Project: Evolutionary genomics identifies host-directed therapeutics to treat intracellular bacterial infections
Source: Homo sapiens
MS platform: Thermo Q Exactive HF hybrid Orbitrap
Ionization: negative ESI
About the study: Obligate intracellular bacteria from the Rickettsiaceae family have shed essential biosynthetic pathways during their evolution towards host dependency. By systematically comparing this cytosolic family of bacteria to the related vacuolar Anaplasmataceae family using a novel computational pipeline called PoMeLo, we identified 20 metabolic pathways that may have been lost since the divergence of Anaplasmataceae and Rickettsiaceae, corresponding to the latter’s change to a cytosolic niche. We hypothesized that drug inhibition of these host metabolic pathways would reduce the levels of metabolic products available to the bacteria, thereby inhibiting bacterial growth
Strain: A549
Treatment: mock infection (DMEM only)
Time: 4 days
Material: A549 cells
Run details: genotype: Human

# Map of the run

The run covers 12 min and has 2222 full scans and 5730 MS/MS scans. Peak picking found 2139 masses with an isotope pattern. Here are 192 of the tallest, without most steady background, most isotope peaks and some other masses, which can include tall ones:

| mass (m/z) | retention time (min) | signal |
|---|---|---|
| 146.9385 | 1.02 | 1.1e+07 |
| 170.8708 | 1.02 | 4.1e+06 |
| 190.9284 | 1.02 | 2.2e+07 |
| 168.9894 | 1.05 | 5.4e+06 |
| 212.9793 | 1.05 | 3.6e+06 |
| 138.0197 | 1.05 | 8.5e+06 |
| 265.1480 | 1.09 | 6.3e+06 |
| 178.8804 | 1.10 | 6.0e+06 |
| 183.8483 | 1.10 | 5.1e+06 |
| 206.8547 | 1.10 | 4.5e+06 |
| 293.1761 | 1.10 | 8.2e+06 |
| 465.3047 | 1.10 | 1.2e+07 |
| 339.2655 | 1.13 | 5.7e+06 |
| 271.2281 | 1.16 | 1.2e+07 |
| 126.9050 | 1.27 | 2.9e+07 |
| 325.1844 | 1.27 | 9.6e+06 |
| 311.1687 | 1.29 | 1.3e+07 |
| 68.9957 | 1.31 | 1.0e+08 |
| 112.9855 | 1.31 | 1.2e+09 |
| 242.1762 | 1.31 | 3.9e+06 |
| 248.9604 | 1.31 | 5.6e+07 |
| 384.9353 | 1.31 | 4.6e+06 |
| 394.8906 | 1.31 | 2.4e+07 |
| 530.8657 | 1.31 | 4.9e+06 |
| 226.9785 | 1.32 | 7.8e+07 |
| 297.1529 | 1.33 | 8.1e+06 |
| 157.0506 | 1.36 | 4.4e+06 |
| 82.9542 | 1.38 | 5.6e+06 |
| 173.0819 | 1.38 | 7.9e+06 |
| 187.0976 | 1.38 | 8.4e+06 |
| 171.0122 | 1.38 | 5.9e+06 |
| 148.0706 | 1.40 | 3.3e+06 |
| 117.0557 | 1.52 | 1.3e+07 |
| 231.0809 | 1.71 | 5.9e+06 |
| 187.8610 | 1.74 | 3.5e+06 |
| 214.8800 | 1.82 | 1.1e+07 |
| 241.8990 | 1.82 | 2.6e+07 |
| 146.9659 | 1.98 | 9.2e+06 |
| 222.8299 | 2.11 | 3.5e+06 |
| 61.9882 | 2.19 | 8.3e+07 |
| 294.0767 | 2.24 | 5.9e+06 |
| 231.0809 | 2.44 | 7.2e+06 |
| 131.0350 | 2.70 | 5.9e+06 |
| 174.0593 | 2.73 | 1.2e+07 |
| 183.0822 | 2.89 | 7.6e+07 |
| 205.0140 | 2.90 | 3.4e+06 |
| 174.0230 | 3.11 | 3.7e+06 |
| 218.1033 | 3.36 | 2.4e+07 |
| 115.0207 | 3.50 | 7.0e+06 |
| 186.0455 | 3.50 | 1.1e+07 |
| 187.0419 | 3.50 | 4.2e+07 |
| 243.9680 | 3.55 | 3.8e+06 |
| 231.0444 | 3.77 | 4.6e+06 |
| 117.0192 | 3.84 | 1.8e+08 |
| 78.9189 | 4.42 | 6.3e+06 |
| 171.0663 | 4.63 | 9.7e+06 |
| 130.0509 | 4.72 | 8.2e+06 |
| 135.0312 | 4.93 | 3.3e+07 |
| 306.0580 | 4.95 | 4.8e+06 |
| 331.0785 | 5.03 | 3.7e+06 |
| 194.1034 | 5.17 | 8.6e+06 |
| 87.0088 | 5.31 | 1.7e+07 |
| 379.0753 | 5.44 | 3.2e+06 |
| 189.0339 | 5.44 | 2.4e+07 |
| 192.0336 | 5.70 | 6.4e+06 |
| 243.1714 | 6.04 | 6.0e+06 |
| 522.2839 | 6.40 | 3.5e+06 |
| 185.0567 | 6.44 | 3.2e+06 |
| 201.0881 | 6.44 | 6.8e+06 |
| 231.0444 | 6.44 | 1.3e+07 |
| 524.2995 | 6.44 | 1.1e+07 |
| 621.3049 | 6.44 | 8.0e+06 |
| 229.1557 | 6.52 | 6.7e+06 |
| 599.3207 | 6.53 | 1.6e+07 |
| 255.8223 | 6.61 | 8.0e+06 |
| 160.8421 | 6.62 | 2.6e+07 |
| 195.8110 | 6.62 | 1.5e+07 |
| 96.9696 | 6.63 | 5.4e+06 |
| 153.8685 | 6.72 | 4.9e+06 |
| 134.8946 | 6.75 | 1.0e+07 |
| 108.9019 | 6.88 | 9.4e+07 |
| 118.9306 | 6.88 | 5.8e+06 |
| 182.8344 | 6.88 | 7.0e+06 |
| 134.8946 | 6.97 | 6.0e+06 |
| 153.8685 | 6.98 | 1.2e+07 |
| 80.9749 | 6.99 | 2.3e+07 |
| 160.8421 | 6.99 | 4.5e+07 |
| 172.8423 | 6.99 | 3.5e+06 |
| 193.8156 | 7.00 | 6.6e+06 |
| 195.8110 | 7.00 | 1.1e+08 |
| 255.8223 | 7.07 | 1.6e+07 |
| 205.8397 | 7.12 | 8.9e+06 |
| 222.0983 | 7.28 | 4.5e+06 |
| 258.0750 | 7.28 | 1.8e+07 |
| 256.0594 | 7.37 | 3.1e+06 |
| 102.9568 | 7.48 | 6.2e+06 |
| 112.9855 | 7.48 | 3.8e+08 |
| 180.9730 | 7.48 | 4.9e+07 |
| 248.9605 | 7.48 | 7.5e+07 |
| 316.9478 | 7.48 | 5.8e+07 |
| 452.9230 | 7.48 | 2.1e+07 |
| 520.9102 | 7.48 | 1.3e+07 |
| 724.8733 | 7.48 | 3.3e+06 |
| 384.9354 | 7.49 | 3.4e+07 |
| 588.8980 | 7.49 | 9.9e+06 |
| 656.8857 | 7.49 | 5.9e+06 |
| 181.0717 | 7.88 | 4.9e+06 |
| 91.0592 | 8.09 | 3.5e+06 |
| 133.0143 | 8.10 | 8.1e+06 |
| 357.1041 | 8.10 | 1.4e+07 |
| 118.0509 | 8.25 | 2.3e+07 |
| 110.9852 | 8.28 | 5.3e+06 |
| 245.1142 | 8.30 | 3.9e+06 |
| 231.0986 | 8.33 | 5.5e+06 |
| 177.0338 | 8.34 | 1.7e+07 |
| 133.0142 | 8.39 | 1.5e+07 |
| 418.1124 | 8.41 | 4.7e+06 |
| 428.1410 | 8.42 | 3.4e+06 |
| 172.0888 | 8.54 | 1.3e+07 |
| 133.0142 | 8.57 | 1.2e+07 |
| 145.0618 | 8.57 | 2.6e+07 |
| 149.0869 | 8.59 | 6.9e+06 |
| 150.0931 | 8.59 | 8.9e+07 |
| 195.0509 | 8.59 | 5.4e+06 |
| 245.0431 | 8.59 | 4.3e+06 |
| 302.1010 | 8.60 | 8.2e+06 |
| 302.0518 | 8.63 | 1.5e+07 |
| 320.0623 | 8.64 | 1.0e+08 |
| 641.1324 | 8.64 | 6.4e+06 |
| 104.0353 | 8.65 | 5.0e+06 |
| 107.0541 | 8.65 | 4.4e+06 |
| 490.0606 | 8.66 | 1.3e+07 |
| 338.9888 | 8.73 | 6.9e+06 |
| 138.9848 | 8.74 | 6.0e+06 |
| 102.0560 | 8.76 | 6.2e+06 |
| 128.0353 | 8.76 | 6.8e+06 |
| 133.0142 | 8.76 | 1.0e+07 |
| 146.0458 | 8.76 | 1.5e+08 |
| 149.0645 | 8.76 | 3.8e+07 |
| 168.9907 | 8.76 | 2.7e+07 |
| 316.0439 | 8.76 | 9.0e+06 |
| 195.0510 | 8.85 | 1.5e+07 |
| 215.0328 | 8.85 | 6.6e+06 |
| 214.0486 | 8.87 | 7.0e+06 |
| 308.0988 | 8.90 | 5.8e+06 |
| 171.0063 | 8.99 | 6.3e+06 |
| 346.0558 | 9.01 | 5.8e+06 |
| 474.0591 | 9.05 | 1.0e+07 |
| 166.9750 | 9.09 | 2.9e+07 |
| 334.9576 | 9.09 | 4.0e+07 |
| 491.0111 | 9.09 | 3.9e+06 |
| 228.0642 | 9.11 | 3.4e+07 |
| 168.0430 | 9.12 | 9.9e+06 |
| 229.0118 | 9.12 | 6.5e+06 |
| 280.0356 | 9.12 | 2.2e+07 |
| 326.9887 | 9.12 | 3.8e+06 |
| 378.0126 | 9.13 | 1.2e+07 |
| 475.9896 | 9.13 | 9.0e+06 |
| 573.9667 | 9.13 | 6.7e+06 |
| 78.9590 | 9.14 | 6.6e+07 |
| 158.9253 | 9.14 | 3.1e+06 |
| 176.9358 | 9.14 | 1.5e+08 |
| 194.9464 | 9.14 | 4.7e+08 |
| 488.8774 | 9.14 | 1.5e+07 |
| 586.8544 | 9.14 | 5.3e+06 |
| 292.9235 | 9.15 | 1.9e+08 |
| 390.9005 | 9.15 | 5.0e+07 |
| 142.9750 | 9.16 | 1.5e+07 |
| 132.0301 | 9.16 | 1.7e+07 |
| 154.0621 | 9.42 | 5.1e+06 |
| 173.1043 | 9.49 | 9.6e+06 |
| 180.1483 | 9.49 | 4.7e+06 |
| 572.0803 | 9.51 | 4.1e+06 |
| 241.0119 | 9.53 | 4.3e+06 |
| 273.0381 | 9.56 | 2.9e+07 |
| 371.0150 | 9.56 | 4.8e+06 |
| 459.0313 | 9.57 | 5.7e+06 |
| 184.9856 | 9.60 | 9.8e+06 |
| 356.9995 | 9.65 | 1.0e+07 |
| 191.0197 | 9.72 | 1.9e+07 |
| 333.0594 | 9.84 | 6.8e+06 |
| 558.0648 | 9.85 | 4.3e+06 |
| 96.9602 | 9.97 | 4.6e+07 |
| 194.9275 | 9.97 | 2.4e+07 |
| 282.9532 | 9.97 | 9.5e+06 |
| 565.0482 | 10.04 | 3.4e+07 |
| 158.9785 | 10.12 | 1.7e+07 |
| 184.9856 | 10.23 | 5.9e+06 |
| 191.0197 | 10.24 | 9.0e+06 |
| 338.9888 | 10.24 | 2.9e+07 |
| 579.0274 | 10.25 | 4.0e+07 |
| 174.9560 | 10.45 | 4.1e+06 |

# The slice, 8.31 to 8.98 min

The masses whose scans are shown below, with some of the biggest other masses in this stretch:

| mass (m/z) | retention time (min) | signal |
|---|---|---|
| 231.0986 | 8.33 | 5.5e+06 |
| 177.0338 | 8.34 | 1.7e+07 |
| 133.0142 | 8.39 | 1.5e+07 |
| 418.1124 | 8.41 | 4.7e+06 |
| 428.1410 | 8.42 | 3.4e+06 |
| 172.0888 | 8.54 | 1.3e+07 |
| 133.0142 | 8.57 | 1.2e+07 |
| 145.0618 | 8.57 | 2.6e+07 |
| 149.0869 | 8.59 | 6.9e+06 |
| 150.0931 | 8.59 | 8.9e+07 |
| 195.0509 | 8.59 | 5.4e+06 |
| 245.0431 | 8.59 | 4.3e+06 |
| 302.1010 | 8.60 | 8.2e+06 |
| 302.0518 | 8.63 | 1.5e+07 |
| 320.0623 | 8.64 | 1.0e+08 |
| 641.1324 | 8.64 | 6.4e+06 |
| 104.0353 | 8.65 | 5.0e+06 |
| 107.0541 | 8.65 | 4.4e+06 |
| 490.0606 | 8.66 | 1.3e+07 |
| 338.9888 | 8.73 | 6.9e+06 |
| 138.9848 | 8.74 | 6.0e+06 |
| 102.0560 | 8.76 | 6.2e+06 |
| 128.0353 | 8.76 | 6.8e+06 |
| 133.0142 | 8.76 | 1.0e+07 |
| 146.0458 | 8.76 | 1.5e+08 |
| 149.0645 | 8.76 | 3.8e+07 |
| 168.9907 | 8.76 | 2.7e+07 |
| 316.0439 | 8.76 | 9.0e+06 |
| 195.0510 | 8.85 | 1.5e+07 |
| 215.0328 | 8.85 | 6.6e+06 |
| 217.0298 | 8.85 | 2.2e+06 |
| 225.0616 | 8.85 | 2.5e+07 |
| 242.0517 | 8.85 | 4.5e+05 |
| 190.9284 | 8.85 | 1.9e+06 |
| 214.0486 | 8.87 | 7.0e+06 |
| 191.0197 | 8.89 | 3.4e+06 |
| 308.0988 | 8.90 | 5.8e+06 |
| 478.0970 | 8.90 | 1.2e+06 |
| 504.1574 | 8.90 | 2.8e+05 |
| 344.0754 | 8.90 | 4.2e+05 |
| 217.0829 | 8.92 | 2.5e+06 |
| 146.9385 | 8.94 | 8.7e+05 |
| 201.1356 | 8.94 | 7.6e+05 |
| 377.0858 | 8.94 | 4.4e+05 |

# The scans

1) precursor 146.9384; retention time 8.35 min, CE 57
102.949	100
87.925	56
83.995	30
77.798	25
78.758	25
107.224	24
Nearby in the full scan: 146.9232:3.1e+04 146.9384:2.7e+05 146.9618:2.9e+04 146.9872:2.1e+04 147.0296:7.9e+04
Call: Reads as iron adduct ion (FeC2H3O4-). Confidence 0.96.

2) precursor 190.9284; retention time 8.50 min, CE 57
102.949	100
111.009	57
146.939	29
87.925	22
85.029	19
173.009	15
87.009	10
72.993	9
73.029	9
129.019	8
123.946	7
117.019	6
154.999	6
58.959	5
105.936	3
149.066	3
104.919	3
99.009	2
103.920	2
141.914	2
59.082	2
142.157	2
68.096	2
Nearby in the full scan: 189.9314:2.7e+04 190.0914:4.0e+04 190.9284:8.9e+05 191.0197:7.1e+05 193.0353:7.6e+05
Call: Likely inorganic or metal-containing ion. Confidence 0.80.

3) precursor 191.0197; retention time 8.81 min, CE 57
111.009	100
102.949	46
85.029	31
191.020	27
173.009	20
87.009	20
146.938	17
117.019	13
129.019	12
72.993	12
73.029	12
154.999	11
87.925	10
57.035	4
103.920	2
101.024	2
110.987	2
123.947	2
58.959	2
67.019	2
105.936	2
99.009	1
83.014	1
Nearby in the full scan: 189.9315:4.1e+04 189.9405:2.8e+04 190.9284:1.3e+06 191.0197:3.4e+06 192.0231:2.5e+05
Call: Ion C6H7O7-, likely [M-H]- of C6H8O7; structure open. Confidence 1.00. Class: Carboxylic acids and derivatives.
Peak assignments: 72.993: C2HO3-; 73.029: C3H5O2-; 85.029: C4H5O2-; 87.009: C3H3O3-; 111.009: C5H3O3- loss of CH4O4; 117.019: C4H5O4- loss of C2H2O3; 129.019: C5H5O4- loss of CH2O3; 173.009: C6H5O6- loss of H2O; 191.020: C6H7O7- (precursor)
Ranked candidates for C6H8O7 [M-H]-: Citric acid, O=C(O)CC(O)(CC(=O)O)C(=O)O 0.28; Isocitric acid, O=C(O)CC(C(=O)O)C(O)C(=O)O 0.14; 2-(dioxiran-3-ylmethyl)-2-hydroxybutanedioic acid, O=C(O)CC(O)(CC1OO1)C(=O)O 0.03; other 0.55

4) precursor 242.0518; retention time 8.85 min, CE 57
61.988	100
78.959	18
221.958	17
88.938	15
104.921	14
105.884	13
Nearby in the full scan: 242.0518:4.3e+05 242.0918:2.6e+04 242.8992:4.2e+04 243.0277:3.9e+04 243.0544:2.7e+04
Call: Neutral losses: C6H12O6 to 61.988. Candidate ion formulas, none certain: C6H12NO9-, score 0.48. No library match.

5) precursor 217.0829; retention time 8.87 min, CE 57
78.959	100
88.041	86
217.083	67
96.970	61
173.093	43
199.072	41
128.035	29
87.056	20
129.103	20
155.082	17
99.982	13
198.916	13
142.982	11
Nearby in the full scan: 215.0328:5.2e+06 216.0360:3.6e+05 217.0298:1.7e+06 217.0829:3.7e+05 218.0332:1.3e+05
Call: The ion is C8H13N2O5-. Confidence 1.00. Class: Carboxylic acids and derivatives. The spectrum may be mixed.
Peak assignments: 87.056: C3H7N2O-; 88.041: C3H6NO2-; 128.035: C5H6NO3- loss of C3H7NO2; 129.103: C6H13N2O- loss of C2O4; 155.082: C7H11N2O2- loss of CH2O3; 173.093: C7H13N2O3- loss of CO2; 199.072: C8H11N2O4- loss of H2O; 217.083: C8H13N2O5- (precursor)

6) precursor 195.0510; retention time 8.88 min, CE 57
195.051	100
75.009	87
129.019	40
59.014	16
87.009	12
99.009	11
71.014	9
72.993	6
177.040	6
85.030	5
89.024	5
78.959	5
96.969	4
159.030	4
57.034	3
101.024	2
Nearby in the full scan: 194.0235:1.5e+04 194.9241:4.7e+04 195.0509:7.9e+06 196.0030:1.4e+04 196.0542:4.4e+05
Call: C6H12O7, [M-H]-: Gluconic acid or an isomer (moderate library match). O=C(O)C(O)C(O)C(O)C(O)CO A positional isomer or stereoisomer could give the same spectrum. Belongs to Organooxygen compounds.
Peak assignments: 57.034: C3H5O-; 59.014: C2H3O2-; 71.014: C3H3O2-; 72.993: C2HO3-; 75.009: C2H3O3-; 85.030: C4H5O2-; 87.009: C3H3O3-; 89.024: C3H5O3-; 99.009: C4H3O3-; 129.019: C5H5O4-; 159.030: C6H7O5- loss of 2 H2O; 177.040: C6H9O6- loss of H2O; 195.051: C6H11O7- (precursor)

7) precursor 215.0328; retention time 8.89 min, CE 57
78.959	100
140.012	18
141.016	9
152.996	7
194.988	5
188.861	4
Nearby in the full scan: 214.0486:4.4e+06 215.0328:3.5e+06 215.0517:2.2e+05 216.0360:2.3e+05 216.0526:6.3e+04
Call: Tentative composition C5H12O7P-. Confidence 0.67.
Peak assignments: 78.959: O3P-; 152.996: C3H6O5P- loss of C2H6O2
Ranked candidates for C5H13O7P [M-H]-: 2,3-dihydroxypropyl 2-hydroxyethyl hydrogen phosphate, O=P(O)(OCCO)OCC(O)CO 0.09; [2-hydroxy-3-(2-hydroxyethoxy)propyl] dihydrogen phosphate, O=P(O)(O)OCC(O)COCCO 0.05; 2-C-Methylerythritol 4-phosphate, CC(O)(CO)C(O)COP(=O)(O)O 0.04; other 0.82

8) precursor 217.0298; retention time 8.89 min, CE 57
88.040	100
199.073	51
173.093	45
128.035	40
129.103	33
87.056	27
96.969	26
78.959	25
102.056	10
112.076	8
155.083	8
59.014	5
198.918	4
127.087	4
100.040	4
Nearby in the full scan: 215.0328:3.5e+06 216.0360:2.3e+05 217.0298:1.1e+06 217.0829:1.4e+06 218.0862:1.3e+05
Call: The ion is C5H12O7P-. What was isolated is the M+2 isotope of that ion. The spectrum may be mixed.

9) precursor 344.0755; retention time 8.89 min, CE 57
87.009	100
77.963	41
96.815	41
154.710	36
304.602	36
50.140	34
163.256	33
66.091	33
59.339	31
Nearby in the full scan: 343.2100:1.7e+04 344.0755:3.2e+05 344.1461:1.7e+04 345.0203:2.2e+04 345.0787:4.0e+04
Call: Tentative composition C11H19ClNO9-. Much of the strong signal is not assigned to this ion.

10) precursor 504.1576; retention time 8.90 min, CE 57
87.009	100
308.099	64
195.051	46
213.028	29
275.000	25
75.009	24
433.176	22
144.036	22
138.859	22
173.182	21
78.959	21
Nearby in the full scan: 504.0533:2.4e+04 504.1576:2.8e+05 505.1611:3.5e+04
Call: No formula scored well. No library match.

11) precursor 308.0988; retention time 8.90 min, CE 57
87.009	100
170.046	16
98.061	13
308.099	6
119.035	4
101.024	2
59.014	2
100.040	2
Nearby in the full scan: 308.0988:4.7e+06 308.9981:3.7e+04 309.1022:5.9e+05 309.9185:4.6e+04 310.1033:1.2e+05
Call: Level 2: N-acetylneuraminate | C11H19NO9 | [M-H]- | CC(=O)NC1C(O)CC(O)(C(=O)O)OC1C(O)C(O)CO Alternative with the same formula: Aceneuramic acid (CC(=O)NC(C(O)CC(=O)C(=O)O)C(O)C(O)C(O)CO). (Organooxygen compounds).
Peak assignments: 59.014: C2H3O2-; 87.009: C3H3O3-; 98.061: C5H8NO-; 100.040: C4H6NO2-; 101.024: C4H5O3-; 119.035: C4H7O4-; 170.046: C7H8NO4-; 308.099: C11H18NO9- (precursor)

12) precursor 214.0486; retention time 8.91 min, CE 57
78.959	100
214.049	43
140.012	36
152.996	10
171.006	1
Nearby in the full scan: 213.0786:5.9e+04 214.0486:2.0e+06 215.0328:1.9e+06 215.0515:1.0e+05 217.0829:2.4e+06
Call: The ion is C5H13NO6P-. Confidence 1.00. Class: Glycerophospholipids.
Peak assignments: 78.959: O3P-; 140.012: C2H7NO4P- loss of C3H6O2; 152.996: C3H6O5P- loss of C2H7NO; 214.049: C5H13NO6P- (precursor)

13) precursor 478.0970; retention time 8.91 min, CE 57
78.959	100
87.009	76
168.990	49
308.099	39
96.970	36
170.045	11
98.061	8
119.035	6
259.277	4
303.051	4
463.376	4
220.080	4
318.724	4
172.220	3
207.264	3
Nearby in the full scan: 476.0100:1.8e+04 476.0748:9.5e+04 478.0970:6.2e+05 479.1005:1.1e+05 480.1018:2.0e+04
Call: Candidate ion formulas, none certain: C14H25NO15P-, score 0.90. The first would be C14H26NO15P as [M-H]-. Assuming C14H25NO15P-: fragments: 308.099 C11H18NO9-, 170.045 C7H8NO4-, 168.990 C3H6O6P-, 119.035 C4H7O4-, 98.061 C5H8NO-, 96.970 H2O4P-, 87.009 C3H3O3-, 78.959 O3P-. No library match.

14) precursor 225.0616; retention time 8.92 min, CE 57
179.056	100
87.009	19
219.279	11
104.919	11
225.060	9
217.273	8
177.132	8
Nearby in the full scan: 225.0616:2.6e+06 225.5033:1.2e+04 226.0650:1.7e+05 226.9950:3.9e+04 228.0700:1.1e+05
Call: The ion is C7H13O8-. Confidence 1.00. Class: Organooxygen compounds.
Peak assignments: 87.009: C3H3O3-; 179.056: C6H11O6- loss of CH2O2; 225.060: C7H13O8- (precursor)

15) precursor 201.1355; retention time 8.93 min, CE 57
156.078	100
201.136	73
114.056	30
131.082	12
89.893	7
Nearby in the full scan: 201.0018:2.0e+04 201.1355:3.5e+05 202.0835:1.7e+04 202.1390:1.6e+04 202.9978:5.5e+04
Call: Ion C8H17N4O2-, likely [M-H]- of C8H18N4O2; structure open. Confidence 1.00. Class: Carboxylic acids and derivatives.
Peak assignments: 114.056: C5H8NO2- loss of C3H9N3; 131.082: C5H11N2O2- loss of C3H6N2; 156.078: C6H10N3O2- loss of C2H7N; 201.136: C8H17N4O2- (precursor)
Ranked candidates for C8H18N4O2 [M-H]-: N,N-dimethylarginine, [H]N=C(NCCCC(N)C(=O)O)N(C)C 0.14; other 0.86

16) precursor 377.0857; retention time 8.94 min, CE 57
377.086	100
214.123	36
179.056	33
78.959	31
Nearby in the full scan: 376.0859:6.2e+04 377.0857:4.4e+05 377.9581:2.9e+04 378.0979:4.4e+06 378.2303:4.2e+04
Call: Tentative composition C11H22O12P-. Confidence 0.54.
Peak assignments: 78.959: O3P-; 179.056: C6H11O6-; 377.086: C11H22O12P- (precursor)
Ranked candidates for C11H23O12P [M-H]-: alpha-Rhap-(1->4)-ribitol-5-phosphate, CC1OC(OC(COP(=O)(O)O)C(O)C(O)CO)C(O)C(O)C1O 0.22; other 0.78

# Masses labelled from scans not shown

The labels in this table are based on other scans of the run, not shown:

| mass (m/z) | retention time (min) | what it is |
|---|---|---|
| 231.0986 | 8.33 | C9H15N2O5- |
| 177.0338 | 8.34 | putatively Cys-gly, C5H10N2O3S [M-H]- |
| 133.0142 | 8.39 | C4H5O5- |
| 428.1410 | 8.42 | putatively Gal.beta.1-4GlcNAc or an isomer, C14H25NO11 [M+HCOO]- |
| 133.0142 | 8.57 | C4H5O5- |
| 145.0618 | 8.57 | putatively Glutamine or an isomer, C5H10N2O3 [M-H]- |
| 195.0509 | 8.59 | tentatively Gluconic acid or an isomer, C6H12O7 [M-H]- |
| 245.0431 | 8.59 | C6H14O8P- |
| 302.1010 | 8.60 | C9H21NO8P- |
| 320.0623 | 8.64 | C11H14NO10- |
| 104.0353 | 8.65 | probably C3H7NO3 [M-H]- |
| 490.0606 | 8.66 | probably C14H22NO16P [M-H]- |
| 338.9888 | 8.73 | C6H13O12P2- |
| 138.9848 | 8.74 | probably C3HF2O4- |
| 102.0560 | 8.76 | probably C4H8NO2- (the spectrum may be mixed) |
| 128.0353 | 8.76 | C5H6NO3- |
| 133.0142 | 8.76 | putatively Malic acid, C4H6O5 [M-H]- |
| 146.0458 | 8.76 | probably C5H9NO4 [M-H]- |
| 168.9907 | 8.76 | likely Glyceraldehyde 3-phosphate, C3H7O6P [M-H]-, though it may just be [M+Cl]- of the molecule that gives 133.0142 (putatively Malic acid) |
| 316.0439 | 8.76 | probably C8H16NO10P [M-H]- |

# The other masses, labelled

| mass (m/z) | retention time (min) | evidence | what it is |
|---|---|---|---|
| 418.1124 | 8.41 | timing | probably [M+Cl]- of the molecule that gives 428.1410 (putatively Gal.beta.1-4GlcNAc or an isomer) |
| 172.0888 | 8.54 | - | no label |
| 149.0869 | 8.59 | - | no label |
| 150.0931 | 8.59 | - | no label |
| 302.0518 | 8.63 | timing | probably [M-H-H2O]- of the molecule that gives 320.0623 (C11H15NO10) |
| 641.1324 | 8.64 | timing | probably [2M-H]- of the molecule that gives 320.0623 (C11H15NO10) |
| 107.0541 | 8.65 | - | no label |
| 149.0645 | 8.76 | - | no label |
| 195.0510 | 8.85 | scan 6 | tentatively Gluconic acid or an isomer, C6H12O7 [M-H]- |
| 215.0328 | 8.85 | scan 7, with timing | tentatively C5H12O7P-, though it may just be [M+Cl]- of the molecule that gives 225.0616 (C6H12O6) |
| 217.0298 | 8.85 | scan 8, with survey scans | probably an isotope peak of 215.0328 |
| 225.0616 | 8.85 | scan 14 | C7H13O8-, which with 242.0517 fits [M+HCOO]- of C6H12O6 |
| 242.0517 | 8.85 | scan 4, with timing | probably [M+NO3]- of the molecule that gives 225.0616 (C6H12O6) |
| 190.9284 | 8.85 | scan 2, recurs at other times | probably an inorganic or metal-containing ion (perhaps background, or a peak's tail) |
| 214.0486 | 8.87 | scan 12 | C5H13NO6P- |
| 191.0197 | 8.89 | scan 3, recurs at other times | probably C6H8O7 [M-H]- (perhaps background, or a peak's tail) |
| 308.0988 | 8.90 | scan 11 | putatively N-acetylneuraminate or an isomer, C11H19NO9 [M-H]- |
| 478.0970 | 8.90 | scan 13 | no label |
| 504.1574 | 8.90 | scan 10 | no label |
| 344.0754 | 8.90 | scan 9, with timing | probably [M+Cl]- of the molecule that gives 308.0988 (putatively N-acetylneuraminate or an isomer) |
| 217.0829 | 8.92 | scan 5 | C8H13N2O5- (the spectrum may be mixed) |
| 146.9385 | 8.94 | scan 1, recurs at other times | probably an iron adduct ion (perhaps background, or a peak's tail) |
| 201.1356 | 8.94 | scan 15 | probably C8H18N4O2 [M-H]- |
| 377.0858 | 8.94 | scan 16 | tentatively C11H22O12P- |

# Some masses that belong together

- At 8.42 min, 2 masses probably come from one molecule, putatively Gal.beta.1-4GlcNAc or an isomer (C14H25NO11): 428.1410 [M+HCOO]- and 418.1124 [M+Cl]-.
- At 8.64 min, 3 masses probably come from one molecule, C11H15NO10: 320.0623 [M-H]-, 302.0518 [M-H-H2O]- and 641.1324 [2M-H]-.
- At 8.85 min, 2 masses probably come from one molecule, C6H12O6: 225.0616 [M+HCOO]- and 242.0517 [M+NO3]-.
- At 8.90 min, 2 masses probably come from one molecule, putatively N-acetylneuraminate or an isomer (C11H19NO9): 308.0988 [M-H]- and 344.0754 [M+Cl]-.